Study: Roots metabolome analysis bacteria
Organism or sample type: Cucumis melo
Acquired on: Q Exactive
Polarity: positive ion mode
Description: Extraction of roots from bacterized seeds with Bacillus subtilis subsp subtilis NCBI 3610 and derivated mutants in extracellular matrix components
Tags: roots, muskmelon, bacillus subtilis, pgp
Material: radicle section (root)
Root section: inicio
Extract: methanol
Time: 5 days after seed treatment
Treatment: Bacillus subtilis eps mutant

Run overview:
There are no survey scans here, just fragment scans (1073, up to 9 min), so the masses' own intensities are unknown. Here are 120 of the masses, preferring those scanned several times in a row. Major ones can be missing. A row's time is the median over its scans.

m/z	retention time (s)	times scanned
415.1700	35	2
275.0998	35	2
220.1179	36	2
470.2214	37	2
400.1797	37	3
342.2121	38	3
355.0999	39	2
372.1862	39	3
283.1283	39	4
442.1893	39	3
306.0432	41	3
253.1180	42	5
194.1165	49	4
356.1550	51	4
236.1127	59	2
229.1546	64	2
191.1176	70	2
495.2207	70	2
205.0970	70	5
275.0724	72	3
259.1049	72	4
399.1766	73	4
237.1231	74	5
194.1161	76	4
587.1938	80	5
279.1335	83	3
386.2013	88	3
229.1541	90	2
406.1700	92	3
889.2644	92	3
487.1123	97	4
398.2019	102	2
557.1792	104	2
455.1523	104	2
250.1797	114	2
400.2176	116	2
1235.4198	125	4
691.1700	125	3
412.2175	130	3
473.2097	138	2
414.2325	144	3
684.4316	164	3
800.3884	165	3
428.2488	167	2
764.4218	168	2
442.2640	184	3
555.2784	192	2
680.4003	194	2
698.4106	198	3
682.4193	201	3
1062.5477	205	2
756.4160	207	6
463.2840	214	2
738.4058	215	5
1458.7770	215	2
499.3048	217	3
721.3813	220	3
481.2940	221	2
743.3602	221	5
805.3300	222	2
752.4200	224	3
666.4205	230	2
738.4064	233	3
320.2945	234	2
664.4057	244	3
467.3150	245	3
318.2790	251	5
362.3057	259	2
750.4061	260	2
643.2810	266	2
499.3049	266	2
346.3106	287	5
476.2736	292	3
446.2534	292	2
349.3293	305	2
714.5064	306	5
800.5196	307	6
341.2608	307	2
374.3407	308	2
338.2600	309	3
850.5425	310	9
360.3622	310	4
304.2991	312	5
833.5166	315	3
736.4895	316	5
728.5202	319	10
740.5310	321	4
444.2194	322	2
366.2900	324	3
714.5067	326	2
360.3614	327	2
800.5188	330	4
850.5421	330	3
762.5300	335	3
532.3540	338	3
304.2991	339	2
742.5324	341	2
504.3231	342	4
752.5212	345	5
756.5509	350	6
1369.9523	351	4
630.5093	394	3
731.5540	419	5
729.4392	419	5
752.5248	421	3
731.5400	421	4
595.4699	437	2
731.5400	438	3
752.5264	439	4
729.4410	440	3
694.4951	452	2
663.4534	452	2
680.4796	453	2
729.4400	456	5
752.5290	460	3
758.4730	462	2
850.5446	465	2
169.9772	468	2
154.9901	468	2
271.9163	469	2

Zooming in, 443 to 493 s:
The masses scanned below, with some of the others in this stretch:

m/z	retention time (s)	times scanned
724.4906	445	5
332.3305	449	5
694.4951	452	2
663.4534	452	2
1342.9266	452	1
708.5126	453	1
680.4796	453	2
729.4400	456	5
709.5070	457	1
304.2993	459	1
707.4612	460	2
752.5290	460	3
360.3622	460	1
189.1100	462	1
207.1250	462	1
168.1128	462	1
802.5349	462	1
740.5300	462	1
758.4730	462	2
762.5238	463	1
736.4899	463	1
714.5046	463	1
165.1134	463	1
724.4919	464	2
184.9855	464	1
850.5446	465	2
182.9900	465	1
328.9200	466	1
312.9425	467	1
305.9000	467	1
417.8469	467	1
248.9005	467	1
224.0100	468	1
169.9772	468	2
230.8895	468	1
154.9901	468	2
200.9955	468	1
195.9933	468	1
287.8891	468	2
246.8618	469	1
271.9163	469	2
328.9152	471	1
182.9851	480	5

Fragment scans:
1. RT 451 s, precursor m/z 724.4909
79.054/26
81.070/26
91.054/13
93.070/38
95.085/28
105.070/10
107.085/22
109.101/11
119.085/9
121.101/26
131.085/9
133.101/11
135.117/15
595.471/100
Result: Ion formula probably C40H71NO8P+. Estimated probability 0.86.
Fragment ions:
- m/z 79.054 C6H7+
- m/z 81.070 C6H9+
- m/z 91.054 C7H7+
- m/z 93.070 C7H9+
- m/z 95.085 C7H11+
- m/z 105.070 C8H9+
- m/z 107.085 C8H11+
- m/z 109.101 C8H13+
- m/z 119.085 C9H11+
- m/z 121.101 C9H13+
- m/z 131.085 C10H11+
- m/z 133.101 C10H13+
- m/z 135.117 C10H15+

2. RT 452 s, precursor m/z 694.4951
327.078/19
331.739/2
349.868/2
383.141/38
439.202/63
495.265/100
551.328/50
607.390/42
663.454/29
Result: Losses from the precursor: CH5N to 663.454. Ranked ion formulas (unconfirmed): C43H69NO4P+ 0.17.

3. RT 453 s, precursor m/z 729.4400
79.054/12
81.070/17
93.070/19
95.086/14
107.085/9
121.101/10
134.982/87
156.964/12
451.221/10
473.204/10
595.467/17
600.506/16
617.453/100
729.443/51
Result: Fragments with one fitting formula: 121.101 C9H13+, 107.085 C8H11+, 95.086 C7H11+, 93.070 C7H9+, 81.070 C6H9+, 79.054 C6H7+.

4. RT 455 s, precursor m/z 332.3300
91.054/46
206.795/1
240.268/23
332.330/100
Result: Tentatively Benzyl-dimethyl-tetradecylammonium, CCCCCCCCCCCCCC[N+](C)(C)Cc1ccccc1 or a related isomer (C23H42N, [M]+). Estimated probability 0.63.
Fragment ions:
- m/z 91.054 C7H7+
- m/z 240.268 C16H34N+
- m/z 332.330 C23H42N+ precursor

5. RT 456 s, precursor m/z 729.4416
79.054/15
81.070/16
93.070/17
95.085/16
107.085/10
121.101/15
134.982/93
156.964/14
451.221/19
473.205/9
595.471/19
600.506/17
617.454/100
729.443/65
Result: Fragments with one fitting formula: 121.101 C9H13+, 107.085 C8H11+, 95.085 C7H11+, 93.070 C7H9+, 81.070 C6H9+, 79.054 C6H7+.

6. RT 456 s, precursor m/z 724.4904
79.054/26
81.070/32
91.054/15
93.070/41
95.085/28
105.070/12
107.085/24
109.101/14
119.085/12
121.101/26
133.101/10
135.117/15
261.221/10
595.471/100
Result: Ion formula probably C38H72NNaO8P+. This ion alone may not settle the call. Estimated probability 0.81.
Fragment ions:
- m/z 79.054 C6H7+
- m/z 81.070 C6H9+
- m/z 91.054 C7H7+
- m/z 93.070 C7H9+
- m/z 95.085 C7H11+
- m/z 105.070 C8H9+
- m/z 107.085 C8H11+
- m/z 109.101 C8H13+
- m/z 119.085 C9H11+
- m/z 121.101 C9H13+
- m/z 133.101 C10H13+
- m/z 135.117 C10H15+
- m/z 261.221 C18H29O+

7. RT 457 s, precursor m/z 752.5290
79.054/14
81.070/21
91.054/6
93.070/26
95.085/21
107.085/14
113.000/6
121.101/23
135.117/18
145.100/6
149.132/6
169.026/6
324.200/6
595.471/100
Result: Ranked ion formulas (unconfirmed): C42H74NO10+ 0.68. The first would be C42H73NO10 as [M+H]+. If C42H74NO10+: fragments: 595.471 C39H63O4+, 324.200 C14H30NO7+, 149.132 C11H17+, 145.100 C11H13+, 135.117 C10H15+, 121.101 C9H13+, 107.085 C8H11+, 95.085 C7H11+, 93.070 C7H9+, 91.054 C7H7+, 81.070 C6H9+, 79.054 C6H7+.

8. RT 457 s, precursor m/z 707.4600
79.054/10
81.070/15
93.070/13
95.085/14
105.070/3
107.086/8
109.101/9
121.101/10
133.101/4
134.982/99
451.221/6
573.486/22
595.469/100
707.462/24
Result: Likely formula C38H69O8P ([M+Na]+, ion C38H69NaO8P+). Estimated probability 0.93.
Fragment ions:
- m/z 79.054 C6H7+
- m/z 81.070 C6H9+
- m/z 93.070 C7H9+
- m/z 95.085 C7H11+
- m/z 107.086 C8H11+
- m/z 109.101 C8H13+
- m/z 121.101 C9H13+
- m/z 133.101 C10H13+
- m/z 134.982 CH5NaO4P+
- m/z 451.221 C22H37NaO6P+
- m/z 707.462 C38H69NaO8P+ precursor

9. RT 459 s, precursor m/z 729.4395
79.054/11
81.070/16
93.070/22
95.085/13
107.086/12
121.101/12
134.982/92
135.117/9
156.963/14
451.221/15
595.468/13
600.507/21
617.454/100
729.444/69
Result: Fragments with one fitting formula: 135.117 C10H15+, 121.101 C9H13+, 107.086 C8H11+, 95.085 C7H11+, 93.070 C7H9+, 81.070 C6H9+, 79.054 C6H7+.

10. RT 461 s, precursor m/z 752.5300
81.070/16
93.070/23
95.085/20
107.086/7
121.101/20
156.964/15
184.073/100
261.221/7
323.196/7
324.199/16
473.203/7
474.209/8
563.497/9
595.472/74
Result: Fragments with one fitting formula: 121.101 C9H13+, 107.086 C8H11+, 95.085 C7H11+, 93.070 C7H9+, 81.070 C6H9+.

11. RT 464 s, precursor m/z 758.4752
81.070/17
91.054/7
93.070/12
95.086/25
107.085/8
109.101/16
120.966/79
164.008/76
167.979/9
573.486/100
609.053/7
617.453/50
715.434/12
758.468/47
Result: The ion is C41H70NNaO8P+. A better scan would help confirm this. Estimated probability 0.90.
Fragment ions:
- m/z 81.070 C6H9+
- m/z 91.054 C7H7+
- m/z 93.070 C7H9+
- m/z 95.086 C7H11+
- m/z 107.085 C8H11+
- m/z 109.101 C8H13+
- m/z 164.008 C2H8NNaO4P+
- m/z 715.434 C39H65NaO8P+
- m/z 758.468 C41H70NNaO8P+ precursor

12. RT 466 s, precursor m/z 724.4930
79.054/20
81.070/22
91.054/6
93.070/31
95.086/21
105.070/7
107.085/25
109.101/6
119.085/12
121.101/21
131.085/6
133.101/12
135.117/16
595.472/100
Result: [M+NH4]+ of C40H67O8P; probably CCC=CCC=CCC=CCCCCCCCC(=O)OCC(COP(=O)(O)OC)OC(=O)CCCCCCCC=CCC=CCC=CCC or a near isomer. Estimated probability 0.80.
Fragment ions:
- m/z 79.054 C6H7+
- m/z 81.070 C6H9+
- m/z 91.054 C7H7+
- m/z 93.070 C7H9+
- m/z 95.086 C7H11+
- m/z 105.070 C8H9+
- m/z 107.085 C8H11+
- m/z 109.101 C8H13+
- m/z 119.085 C9H11+
- m/z 121.101 C9H13+
- m/z 131.085 C10H11+
- m/z 133.101 C10H13+
- m/z 135.117 C10H15+

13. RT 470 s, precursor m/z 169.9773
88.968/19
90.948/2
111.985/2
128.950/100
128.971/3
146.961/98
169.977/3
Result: Reads as inorganic or metal-containing ion. Estimated probability 0.80.

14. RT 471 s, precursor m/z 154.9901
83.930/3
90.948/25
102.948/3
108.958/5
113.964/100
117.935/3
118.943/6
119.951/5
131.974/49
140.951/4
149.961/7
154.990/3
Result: Reads as inorganic or metal-containing ion. Estimated probability 0.80.

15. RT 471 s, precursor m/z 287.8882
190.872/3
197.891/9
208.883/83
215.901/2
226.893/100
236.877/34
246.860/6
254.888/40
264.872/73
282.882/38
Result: Reads as inorganic or metal-containing ion. Estimated probability 0.80.

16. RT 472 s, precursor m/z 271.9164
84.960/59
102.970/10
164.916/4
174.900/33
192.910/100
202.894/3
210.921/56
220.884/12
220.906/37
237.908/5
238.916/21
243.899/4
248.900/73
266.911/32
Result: Reads as inorganic or metal-containing ion. Estimated probability 0.80.

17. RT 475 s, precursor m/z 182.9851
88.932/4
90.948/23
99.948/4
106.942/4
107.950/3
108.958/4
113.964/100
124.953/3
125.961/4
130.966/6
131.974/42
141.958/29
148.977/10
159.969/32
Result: Reads as iron adduct ion (FeC5H7N2O2+). Estimated probability 0.91.

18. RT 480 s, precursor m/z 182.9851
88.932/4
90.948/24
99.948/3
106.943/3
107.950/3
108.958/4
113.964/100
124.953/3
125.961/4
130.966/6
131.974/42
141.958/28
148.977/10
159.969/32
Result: Reads as inorganic or metal-containing ion. Estimated probability 0.80.

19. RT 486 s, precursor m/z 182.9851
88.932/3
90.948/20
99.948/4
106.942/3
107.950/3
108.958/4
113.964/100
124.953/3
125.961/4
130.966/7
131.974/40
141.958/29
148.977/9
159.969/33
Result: Reads as inorganic or metal-containing ion. Estimated probability 0.80.

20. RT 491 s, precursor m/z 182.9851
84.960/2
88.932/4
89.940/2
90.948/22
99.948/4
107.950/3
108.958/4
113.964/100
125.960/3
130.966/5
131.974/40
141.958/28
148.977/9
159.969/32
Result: Reads as inorganic or metal-containing ion. Estimated probability 0.80.

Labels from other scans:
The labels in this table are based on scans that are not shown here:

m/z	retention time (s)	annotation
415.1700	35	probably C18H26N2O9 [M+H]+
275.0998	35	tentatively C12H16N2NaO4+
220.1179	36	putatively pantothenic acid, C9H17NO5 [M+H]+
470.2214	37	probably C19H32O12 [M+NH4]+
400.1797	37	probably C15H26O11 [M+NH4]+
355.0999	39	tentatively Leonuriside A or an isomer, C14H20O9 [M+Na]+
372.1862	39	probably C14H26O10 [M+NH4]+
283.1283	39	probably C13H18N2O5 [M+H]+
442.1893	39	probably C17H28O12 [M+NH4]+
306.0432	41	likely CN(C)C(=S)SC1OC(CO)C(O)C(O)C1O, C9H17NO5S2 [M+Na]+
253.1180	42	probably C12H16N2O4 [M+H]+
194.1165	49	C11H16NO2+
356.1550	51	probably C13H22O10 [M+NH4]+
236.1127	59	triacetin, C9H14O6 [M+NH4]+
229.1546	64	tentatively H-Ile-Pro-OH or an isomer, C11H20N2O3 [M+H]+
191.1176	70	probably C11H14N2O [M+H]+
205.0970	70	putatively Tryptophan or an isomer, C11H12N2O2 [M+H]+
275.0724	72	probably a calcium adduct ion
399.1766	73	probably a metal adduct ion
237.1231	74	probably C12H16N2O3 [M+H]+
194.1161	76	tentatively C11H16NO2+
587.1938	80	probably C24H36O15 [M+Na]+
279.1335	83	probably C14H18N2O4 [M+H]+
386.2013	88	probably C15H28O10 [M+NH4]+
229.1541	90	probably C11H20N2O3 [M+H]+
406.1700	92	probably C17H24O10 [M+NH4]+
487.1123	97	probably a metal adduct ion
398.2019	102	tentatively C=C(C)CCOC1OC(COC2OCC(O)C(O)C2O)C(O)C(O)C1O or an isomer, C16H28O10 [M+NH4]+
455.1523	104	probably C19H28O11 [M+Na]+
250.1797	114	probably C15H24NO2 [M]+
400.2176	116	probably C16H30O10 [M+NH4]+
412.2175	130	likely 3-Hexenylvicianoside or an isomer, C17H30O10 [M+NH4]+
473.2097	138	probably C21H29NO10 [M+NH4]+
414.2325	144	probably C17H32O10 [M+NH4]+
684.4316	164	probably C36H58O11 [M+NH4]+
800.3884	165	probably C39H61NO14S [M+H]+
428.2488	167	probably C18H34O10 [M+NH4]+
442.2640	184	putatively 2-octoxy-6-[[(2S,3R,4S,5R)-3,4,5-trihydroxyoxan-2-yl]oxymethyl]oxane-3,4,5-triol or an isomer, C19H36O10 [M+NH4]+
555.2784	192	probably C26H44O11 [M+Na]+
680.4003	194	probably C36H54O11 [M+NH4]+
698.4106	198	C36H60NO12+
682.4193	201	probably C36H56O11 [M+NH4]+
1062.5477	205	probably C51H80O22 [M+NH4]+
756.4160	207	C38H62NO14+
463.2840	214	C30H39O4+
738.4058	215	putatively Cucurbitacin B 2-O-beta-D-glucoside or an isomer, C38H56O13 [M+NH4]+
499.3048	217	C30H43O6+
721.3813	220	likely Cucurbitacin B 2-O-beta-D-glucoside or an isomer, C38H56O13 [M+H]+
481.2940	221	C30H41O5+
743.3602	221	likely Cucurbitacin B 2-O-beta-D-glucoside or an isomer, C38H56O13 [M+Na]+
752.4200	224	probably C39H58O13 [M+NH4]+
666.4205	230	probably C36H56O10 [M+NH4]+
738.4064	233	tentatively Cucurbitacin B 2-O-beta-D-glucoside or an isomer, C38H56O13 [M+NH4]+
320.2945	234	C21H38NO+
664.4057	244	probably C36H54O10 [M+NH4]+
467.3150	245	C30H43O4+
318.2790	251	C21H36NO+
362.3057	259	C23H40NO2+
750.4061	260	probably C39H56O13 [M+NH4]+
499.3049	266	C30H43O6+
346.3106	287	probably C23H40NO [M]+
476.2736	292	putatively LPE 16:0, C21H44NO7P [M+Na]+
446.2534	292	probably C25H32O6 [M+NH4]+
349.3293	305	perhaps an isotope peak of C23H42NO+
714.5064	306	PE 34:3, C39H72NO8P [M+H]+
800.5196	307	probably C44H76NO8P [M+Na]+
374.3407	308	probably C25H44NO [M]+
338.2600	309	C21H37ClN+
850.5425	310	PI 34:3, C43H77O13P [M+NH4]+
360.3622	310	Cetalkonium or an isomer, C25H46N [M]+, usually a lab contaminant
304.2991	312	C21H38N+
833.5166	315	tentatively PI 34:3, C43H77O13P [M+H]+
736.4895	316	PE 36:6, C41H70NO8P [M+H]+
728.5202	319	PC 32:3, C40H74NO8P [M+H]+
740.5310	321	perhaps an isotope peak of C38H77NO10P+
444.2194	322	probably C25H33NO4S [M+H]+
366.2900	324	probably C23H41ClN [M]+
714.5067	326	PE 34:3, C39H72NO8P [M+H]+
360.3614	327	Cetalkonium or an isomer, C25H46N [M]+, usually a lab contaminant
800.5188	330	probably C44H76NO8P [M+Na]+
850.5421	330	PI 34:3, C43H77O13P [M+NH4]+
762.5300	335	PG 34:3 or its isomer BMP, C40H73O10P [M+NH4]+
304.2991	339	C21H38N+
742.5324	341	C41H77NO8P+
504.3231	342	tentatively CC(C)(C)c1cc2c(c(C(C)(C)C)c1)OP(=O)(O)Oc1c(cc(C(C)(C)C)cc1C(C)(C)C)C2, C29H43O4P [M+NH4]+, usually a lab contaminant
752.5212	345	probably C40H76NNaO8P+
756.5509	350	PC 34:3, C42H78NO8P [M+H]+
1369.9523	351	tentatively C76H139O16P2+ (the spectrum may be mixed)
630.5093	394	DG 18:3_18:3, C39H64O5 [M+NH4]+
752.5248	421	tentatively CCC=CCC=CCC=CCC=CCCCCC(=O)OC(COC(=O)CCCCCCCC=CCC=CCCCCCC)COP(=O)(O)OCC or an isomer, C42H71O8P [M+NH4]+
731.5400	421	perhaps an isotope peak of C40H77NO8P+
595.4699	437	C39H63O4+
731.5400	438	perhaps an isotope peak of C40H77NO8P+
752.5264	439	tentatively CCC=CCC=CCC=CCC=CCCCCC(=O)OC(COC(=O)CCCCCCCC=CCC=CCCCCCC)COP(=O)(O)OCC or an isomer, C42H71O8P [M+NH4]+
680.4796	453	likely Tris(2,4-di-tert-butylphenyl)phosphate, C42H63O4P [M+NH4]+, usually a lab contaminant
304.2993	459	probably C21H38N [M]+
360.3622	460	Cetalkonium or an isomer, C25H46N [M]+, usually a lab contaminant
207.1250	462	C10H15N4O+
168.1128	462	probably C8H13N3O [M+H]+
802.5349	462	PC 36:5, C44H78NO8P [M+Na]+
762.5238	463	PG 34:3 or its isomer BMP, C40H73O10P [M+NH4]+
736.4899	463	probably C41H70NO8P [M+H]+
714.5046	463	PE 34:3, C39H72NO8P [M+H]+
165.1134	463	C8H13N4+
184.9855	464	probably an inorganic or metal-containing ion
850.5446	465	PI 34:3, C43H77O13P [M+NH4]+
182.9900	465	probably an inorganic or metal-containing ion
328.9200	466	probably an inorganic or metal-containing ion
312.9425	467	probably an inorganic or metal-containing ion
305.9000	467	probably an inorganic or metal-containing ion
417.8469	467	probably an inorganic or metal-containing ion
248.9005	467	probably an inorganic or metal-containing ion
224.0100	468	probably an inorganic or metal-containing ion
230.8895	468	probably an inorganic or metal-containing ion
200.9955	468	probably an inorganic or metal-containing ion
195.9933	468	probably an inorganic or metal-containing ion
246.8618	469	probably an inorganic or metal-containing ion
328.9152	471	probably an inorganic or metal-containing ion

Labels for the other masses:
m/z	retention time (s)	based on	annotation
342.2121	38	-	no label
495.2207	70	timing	probably [2M+Na]+ of the molecule that gives 237.1231 (C12H16N2O3)
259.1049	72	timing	probably [M+Na]+ of the molecule that gives 237.1231 (C12H16N2O3)
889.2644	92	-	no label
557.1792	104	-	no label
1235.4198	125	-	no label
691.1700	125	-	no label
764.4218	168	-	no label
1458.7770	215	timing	probably [2M+NH4]+ of the molecule that gives 721.3813 (likely Cucurbitacin B 2-O-beta-D-glucoside or an isomer)
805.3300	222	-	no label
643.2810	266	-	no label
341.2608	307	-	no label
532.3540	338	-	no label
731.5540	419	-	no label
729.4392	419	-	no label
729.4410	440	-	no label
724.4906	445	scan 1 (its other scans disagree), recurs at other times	tentatively C40H71NO8P+ (perhaps background, or a peak's tail)
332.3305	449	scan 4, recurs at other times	tentatively Benzyl-dimethyl-tetradecylammonium or an isomer, C23H42N [M]+, usually a lab contaminant (perhaps background, or a peak's tail)
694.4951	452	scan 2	no label
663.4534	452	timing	probably [M+H]+ of the molecule that gives 680.4796 (likely Tris(2,4-di-tert-butylphenyl)phosphate), usually a lab contaminant
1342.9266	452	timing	probably [2M+NH4]+ of the molecule that gives 680.4796 (likely Tris(2,4-di-tert-butylphenyl)phosphate), usually a lab contaminant
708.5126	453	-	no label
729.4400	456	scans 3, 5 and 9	no label
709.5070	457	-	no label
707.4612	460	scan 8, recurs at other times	probably C38H69O8P [M+Na]+ (perhaps background, or a peak's tail)
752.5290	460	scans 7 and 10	no label
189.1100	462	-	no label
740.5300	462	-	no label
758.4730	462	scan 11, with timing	probably [M+Na]+ of the molecule that gives 736.4899 (C41H70NO8P)
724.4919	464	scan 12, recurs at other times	likely CCC=CCC=CCC=CCCCCCCCC(=O)OCC(COP(=O)(O)OC)OC(=O)CCCCCCCC=CCC=CCC=CCC or an isomer, C40H67O8P [M+NH4]+ (perhaps background, or a peak's tail)
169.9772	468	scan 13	probably an inorganic or metal-containing ion
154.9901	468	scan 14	probably an inorganic or metal-containing ion
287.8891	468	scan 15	probably an inorganic or metal-containing ion
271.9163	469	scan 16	probably an inorganic or metal-containing ion
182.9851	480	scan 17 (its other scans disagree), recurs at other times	probably an iron adduct ion (perhaps background, or a peak's tail)

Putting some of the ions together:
- At 74 s, 3 masses probably come from one molecule, C12H16N2O3: 237.1231 [M+H]+, 259.1049 [M+Na]+ and 495.2207 [2M+Na]+.
- At 220 s, 2 masses probably come from one molecule, likely Cucurbitacin B 2-O-beta-D-glucoside or an isomer (C38H56O13): 721.3813 [M+H]+ and 1458.7770 [2M+NH4]+.
- At 453 s, 3 masses probably come from one molecule, likely Tris(2,4-di-tert-butylphenyl)phosphate (C42H63O4P), usually a lab contaminant: 680.4796 [M+NH4]+, 663.4534 [M+H]+ and 1342.9266 [2M+NH4]+.
- At 463 s, 2 masses probably come from one molecule, C41H70NO8P: 736.4899 [M+H]+ and 758.4730 [M+Na]+.